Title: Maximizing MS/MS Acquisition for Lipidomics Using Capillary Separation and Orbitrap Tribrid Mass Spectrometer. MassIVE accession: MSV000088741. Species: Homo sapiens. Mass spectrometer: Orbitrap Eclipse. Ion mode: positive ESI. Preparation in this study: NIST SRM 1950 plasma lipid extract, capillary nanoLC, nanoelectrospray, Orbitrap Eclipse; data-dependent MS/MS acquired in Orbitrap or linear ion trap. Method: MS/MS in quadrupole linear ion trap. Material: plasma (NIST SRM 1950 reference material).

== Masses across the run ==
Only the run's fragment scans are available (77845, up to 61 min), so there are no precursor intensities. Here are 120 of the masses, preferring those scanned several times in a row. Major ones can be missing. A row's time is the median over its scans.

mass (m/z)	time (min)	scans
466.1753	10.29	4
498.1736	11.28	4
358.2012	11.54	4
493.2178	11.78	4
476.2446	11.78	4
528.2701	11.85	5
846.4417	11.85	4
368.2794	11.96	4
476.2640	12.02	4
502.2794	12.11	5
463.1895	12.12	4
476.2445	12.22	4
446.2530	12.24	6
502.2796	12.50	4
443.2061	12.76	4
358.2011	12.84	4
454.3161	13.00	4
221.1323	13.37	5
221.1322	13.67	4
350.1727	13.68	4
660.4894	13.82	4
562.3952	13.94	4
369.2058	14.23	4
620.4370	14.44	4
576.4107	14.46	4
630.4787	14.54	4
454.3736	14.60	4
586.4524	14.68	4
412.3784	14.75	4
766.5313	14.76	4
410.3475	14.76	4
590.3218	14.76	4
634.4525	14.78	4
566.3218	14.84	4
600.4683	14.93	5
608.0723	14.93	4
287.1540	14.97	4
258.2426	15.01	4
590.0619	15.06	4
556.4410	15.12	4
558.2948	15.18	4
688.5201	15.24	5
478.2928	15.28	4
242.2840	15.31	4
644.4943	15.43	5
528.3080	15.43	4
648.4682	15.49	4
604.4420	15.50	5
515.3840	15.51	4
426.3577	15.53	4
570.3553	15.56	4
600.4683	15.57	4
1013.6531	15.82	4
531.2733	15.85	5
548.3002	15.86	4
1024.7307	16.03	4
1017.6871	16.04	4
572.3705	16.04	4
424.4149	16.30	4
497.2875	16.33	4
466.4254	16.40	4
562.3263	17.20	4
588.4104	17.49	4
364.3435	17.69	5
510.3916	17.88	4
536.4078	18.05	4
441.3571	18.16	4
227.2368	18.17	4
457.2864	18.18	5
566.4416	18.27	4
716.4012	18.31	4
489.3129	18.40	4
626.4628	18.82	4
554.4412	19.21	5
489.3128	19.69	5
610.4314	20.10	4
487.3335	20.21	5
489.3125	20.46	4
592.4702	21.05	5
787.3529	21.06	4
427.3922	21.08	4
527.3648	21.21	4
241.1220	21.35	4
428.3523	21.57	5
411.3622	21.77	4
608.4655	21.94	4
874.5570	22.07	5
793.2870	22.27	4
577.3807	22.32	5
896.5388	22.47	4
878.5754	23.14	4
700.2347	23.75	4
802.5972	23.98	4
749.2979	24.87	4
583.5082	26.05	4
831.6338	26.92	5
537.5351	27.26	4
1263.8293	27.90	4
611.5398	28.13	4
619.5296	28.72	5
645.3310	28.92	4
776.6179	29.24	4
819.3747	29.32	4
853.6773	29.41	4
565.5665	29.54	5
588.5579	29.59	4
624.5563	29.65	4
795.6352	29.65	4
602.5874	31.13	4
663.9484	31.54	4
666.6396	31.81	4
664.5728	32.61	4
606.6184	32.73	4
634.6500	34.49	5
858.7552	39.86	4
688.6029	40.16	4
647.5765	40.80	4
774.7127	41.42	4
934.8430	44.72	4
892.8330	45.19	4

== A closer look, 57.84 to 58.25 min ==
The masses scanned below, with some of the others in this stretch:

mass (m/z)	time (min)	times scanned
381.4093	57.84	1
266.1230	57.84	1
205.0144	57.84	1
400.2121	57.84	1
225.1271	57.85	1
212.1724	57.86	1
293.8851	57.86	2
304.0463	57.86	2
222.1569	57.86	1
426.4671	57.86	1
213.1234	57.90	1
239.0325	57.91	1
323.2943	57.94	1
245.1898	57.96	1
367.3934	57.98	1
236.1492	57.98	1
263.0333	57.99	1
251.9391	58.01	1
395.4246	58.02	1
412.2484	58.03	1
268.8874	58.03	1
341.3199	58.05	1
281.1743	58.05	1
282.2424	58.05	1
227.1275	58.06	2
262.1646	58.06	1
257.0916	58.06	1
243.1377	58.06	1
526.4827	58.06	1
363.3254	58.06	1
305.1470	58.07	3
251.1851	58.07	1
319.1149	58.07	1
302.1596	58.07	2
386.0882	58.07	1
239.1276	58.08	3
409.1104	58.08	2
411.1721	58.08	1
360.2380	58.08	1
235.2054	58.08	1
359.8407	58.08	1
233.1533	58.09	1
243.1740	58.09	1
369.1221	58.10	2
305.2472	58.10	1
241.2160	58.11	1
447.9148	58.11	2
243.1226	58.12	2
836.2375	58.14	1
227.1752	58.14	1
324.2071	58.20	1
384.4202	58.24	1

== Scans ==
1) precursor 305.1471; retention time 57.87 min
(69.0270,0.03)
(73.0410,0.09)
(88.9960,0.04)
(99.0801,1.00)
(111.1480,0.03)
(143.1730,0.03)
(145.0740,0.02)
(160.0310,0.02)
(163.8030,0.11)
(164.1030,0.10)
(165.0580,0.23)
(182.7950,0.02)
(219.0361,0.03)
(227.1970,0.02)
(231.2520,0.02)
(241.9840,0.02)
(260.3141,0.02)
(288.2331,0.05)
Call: Ion formula probably C14H22N2NaO4+. This scan alone may not settle the call.
Peak formulas, by exact mass:
- 99.0801 C6H11O+

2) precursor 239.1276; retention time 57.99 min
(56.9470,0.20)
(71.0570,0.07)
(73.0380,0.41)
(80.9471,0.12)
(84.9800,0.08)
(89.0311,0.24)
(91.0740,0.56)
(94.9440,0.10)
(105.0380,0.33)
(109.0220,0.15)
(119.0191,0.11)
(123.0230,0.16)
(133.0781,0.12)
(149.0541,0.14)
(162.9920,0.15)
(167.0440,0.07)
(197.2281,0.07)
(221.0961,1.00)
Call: Ion formula probably C13H19O4+. This ion alone may not settle the call. Much of the strong signal is not assigned to this ion.

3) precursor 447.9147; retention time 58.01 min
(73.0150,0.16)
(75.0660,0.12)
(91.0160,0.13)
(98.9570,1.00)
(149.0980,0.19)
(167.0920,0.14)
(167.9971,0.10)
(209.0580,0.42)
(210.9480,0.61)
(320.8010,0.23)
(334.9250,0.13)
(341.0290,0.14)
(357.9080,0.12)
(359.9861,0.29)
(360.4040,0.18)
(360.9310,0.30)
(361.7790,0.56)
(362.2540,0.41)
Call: Unassigned.

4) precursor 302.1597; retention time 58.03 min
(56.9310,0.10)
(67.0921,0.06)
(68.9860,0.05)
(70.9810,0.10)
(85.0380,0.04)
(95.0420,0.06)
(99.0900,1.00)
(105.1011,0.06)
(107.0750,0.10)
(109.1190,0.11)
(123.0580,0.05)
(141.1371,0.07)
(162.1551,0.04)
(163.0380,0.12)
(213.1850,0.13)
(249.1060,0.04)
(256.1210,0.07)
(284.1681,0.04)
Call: Composition C14H24NO6+; not identified further. This scan alone may not settle the call.

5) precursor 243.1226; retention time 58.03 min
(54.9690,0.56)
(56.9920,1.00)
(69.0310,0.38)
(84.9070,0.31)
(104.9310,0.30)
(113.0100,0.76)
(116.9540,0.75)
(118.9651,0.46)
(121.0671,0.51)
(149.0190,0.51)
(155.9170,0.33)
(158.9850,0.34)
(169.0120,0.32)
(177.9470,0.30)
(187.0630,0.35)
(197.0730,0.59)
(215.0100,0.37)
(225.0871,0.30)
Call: Ion formula probably C12H19O5+. This ion alone may not settle the call. Much of the strong signal is not assigned to this ion.

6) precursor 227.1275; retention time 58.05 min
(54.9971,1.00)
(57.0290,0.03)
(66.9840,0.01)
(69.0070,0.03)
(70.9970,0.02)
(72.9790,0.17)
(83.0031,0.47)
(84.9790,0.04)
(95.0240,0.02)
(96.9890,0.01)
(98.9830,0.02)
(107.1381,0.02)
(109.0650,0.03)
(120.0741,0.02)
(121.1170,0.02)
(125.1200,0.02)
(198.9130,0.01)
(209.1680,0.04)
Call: Composition C12H19O4+; not identified further. This scan alone may not settle the call. Much of the strong signal is not assigned to this ion.

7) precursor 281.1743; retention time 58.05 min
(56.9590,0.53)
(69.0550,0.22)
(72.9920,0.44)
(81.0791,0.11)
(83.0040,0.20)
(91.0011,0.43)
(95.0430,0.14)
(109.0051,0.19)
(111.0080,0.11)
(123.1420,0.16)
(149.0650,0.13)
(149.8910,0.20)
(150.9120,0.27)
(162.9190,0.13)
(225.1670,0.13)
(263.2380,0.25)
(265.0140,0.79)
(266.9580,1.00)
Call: Unknown.

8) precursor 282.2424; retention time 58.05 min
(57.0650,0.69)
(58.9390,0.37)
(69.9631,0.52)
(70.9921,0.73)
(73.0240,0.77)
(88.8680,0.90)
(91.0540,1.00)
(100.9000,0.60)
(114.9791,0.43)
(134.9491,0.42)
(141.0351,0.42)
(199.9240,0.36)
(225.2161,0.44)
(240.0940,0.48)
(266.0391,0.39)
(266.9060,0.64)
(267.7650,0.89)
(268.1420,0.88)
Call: Ion formula probably C17H32NO2+.

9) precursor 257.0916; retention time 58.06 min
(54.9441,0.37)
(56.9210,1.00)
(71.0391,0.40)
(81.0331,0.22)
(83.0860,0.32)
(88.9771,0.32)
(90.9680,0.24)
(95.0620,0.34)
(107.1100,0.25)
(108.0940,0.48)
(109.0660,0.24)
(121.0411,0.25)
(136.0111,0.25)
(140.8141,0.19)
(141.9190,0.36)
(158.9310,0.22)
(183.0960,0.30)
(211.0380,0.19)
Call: No confident match or formula.

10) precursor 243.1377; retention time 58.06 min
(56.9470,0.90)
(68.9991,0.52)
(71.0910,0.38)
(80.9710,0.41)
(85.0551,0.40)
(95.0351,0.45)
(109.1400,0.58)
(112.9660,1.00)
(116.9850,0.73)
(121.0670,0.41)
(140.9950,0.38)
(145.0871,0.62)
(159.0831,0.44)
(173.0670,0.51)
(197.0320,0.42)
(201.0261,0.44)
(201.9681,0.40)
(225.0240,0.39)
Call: Unassigned.

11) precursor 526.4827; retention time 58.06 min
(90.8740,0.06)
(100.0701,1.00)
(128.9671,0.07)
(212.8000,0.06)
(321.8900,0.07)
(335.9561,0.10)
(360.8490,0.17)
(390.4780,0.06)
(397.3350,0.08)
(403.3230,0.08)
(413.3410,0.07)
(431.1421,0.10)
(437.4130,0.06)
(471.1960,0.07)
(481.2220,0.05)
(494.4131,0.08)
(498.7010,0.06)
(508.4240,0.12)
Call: Ion formula probably C32H64NO4+. Much of the strong signal is not assigned to this ion.

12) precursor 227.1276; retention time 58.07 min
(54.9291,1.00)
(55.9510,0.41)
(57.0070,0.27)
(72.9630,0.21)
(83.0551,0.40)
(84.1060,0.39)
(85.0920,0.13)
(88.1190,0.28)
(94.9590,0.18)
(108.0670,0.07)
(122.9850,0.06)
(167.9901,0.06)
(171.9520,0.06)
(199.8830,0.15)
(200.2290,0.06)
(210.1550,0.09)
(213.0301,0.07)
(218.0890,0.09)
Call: Composition C12H19O4+; not identified further. This scan alone may not settle the call. Much of the strong signal is not assigned to this ion.

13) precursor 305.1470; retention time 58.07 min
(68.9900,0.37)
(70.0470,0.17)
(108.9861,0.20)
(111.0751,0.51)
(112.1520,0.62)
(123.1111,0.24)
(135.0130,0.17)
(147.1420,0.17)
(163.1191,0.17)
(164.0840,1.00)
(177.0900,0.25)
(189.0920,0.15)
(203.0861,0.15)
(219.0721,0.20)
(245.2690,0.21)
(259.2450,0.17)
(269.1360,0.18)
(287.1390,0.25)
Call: Ion formula probably C14H22N2NaO4+. This scan alone may not settle the call. Much of the strong signal is not assigned to this ion.

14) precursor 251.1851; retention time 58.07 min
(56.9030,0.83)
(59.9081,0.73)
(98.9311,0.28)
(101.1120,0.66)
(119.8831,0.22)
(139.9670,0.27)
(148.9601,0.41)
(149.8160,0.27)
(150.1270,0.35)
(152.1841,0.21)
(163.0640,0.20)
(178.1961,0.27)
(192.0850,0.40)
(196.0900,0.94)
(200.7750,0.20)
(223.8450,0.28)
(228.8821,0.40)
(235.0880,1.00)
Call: Not annotated.

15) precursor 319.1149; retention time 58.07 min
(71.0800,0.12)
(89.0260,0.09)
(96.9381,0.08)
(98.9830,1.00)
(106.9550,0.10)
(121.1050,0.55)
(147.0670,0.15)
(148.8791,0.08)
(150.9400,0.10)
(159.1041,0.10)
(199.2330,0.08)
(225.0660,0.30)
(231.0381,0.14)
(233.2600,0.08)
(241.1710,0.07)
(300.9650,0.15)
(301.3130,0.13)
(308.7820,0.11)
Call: Ion formula probably C15H20NaO6+. Much of the strong signal is not assigned to this ion.

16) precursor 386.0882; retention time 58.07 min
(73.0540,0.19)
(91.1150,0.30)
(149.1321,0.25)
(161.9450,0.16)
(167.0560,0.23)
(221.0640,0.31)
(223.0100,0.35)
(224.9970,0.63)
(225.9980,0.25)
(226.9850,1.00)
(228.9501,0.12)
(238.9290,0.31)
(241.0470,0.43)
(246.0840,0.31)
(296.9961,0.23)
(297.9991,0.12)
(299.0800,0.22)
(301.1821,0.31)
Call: No annotation.

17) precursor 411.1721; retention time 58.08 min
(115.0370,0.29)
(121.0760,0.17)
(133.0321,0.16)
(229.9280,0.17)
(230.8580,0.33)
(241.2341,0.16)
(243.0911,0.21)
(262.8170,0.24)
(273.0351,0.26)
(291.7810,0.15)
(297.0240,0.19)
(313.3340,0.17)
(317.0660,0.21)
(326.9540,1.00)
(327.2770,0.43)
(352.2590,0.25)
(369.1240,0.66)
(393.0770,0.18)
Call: Neutral losses: C3H6 to 369.1240.

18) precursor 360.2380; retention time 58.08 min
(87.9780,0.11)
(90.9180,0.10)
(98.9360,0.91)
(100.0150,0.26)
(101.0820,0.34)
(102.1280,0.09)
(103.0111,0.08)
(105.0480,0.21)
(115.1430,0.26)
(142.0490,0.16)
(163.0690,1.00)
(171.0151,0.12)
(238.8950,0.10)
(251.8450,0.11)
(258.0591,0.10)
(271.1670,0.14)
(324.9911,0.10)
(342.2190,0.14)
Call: No annotation.

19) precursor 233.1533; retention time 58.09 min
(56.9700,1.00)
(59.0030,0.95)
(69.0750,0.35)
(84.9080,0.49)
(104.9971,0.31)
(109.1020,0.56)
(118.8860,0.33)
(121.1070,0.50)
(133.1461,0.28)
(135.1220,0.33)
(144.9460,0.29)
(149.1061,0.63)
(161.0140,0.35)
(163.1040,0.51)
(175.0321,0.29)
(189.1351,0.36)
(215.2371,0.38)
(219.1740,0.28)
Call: No annotation.

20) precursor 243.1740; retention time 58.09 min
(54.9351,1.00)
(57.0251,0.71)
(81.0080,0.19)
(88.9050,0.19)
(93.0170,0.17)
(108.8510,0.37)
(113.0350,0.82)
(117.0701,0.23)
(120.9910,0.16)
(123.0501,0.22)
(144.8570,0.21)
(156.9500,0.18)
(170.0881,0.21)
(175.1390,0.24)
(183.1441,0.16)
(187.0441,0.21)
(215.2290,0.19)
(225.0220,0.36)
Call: No annotation.

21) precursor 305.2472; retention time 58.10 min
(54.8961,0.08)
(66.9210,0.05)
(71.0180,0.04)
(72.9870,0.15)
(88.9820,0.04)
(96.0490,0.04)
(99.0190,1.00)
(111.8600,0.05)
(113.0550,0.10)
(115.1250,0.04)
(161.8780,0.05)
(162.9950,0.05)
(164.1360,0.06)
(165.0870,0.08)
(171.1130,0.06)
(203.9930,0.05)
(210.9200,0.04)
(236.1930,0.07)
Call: Composition C20H33O2+; not identified further. This scan alone may not settle the call. Much of the strong signal is not assigned to this ion.

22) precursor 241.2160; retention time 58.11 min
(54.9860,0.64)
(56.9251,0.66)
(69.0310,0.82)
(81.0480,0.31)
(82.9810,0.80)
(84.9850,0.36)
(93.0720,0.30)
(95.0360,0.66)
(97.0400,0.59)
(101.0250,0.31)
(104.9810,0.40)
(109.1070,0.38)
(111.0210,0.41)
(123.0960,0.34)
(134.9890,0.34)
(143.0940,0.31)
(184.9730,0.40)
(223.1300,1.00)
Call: Ion formula probably C15H29O2+. Much of the strong signal is not assigned to this ion.

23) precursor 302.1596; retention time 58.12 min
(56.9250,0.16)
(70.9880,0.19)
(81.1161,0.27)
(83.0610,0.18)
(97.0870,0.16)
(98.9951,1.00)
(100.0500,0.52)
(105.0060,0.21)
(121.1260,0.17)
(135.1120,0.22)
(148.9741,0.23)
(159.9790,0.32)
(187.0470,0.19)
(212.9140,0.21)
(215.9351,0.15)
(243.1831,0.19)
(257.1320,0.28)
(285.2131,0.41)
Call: Composition C14H24NO6+; not identified further. This scan alone may not settle the call. Much of the strong signal is not assigned to this ion.

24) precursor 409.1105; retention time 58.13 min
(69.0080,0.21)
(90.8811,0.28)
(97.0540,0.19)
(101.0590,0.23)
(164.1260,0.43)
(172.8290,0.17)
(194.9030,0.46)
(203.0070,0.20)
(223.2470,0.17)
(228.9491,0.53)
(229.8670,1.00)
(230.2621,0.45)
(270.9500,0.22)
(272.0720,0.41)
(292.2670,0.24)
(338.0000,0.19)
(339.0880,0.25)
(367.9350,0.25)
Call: No annotation.

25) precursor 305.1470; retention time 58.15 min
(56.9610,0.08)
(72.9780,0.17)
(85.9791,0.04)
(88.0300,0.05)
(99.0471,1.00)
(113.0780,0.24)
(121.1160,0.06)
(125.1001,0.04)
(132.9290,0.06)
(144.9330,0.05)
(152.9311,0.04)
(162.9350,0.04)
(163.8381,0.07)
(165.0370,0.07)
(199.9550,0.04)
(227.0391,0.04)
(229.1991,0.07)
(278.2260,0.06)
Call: Ion formula probably C14H22N2NaO4+. This ion alone may not settle the call. Much of the strong signal is not assigned to this ion.

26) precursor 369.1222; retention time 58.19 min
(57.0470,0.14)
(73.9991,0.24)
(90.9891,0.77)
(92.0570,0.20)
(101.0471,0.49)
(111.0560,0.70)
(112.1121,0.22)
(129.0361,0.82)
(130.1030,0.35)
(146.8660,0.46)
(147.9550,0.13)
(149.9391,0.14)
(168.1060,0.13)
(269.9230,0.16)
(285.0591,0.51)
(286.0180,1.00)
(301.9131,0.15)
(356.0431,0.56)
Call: Unassigned.

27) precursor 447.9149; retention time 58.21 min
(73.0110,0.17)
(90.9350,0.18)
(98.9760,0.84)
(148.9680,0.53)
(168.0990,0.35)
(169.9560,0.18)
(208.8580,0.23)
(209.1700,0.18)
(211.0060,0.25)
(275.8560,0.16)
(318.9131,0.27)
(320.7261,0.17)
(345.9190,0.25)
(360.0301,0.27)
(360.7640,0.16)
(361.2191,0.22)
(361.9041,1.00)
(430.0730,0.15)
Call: Reads as inorganic or metal-containing ion.

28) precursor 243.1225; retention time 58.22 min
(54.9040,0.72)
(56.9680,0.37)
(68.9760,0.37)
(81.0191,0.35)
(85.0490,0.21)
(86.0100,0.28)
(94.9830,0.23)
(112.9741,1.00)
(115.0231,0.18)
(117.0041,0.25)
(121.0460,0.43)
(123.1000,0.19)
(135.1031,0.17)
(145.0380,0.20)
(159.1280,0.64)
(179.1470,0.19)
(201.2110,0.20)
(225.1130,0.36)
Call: Ion formula probably C12H19O5+. This ion alone may not settle the call. Much of the strong signal is not assigned to this ion.

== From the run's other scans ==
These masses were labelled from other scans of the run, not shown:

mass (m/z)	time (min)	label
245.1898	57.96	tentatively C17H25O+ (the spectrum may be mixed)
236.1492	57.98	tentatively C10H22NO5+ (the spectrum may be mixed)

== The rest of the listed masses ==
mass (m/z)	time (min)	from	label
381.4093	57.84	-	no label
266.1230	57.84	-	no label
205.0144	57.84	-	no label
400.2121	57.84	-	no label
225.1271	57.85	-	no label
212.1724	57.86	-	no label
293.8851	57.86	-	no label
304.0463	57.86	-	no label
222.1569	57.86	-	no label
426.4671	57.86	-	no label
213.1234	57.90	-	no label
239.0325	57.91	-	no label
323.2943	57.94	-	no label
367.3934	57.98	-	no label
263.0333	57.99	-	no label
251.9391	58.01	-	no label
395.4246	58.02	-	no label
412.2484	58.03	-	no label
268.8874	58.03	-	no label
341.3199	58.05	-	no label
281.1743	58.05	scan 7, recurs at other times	no label (perhaps background, or a peak's tail)
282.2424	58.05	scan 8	tentatively C17H32NO2+
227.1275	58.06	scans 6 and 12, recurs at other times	probably C12H19O4+ (the spectrum may be mixed) (perhaps background, or a peak's tail)
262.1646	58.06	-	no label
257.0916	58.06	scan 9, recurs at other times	no label (perhaps background, or a peak's tail)
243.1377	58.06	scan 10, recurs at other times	no label (perhaps background, or a peak's tail)
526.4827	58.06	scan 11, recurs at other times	tentatively C32H64NO4+ (the spectrum may be mixed) (perhaps background, or a peak's tail)
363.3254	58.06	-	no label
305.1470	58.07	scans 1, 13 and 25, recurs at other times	tentatively C14H22N2NaO4+ (perhaps background, or a peak's tail)
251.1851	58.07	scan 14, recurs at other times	no label (perhaps background, or a peak's tail)
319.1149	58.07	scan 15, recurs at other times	tentatively C15H20NaO6+ (the spectrum may be mixed) (perhaps background, or a peak's tail)
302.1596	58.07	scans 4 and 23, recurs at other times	probably C14H24NO6+ (perhaps background, or a peak's tail)
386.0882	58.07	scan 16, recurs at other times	no label (perhaps background, or a peak's tail)
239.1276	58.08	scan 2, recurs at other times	tentatively C13H19O4+ (the spectrum may be mixed) (perhaps background, or a peak's tail)
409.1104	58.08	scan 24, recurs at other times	no label (perhaps background, or a peak's tail)
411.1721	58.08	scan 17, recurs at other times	no label (perhaps background, or a peak's tail)
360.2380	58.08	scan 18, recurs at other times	no label (perhaps background, or a peak's tail)
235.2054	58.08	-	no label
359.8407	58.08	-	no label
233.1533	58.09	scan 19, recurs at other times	no label (perhaps background, or a peak's tail)
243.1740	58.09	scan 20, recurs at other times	no label (perhaps background, or a peak's tail)
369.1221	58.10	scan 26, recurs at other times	no label (perhaps background, or a peak's tail)
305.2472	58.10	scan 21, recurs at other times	probably C20H33O2+ (the spectrum may be mixed) (perhaps background, or a peak's tail)
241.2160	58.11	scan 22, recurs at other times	tentatively C15H29O2+ (the spectrum may be mixed) (perhaps background, or a peak's tail)
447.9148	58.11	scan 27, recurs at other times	probably an inorganic or metal-containing ion (perhaps background, or a peak's tail)
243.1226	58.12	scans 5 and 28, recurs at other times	tentatively C12H19O5+ (the spectrum may be mixed) (perhaps background, or a peak's tail)
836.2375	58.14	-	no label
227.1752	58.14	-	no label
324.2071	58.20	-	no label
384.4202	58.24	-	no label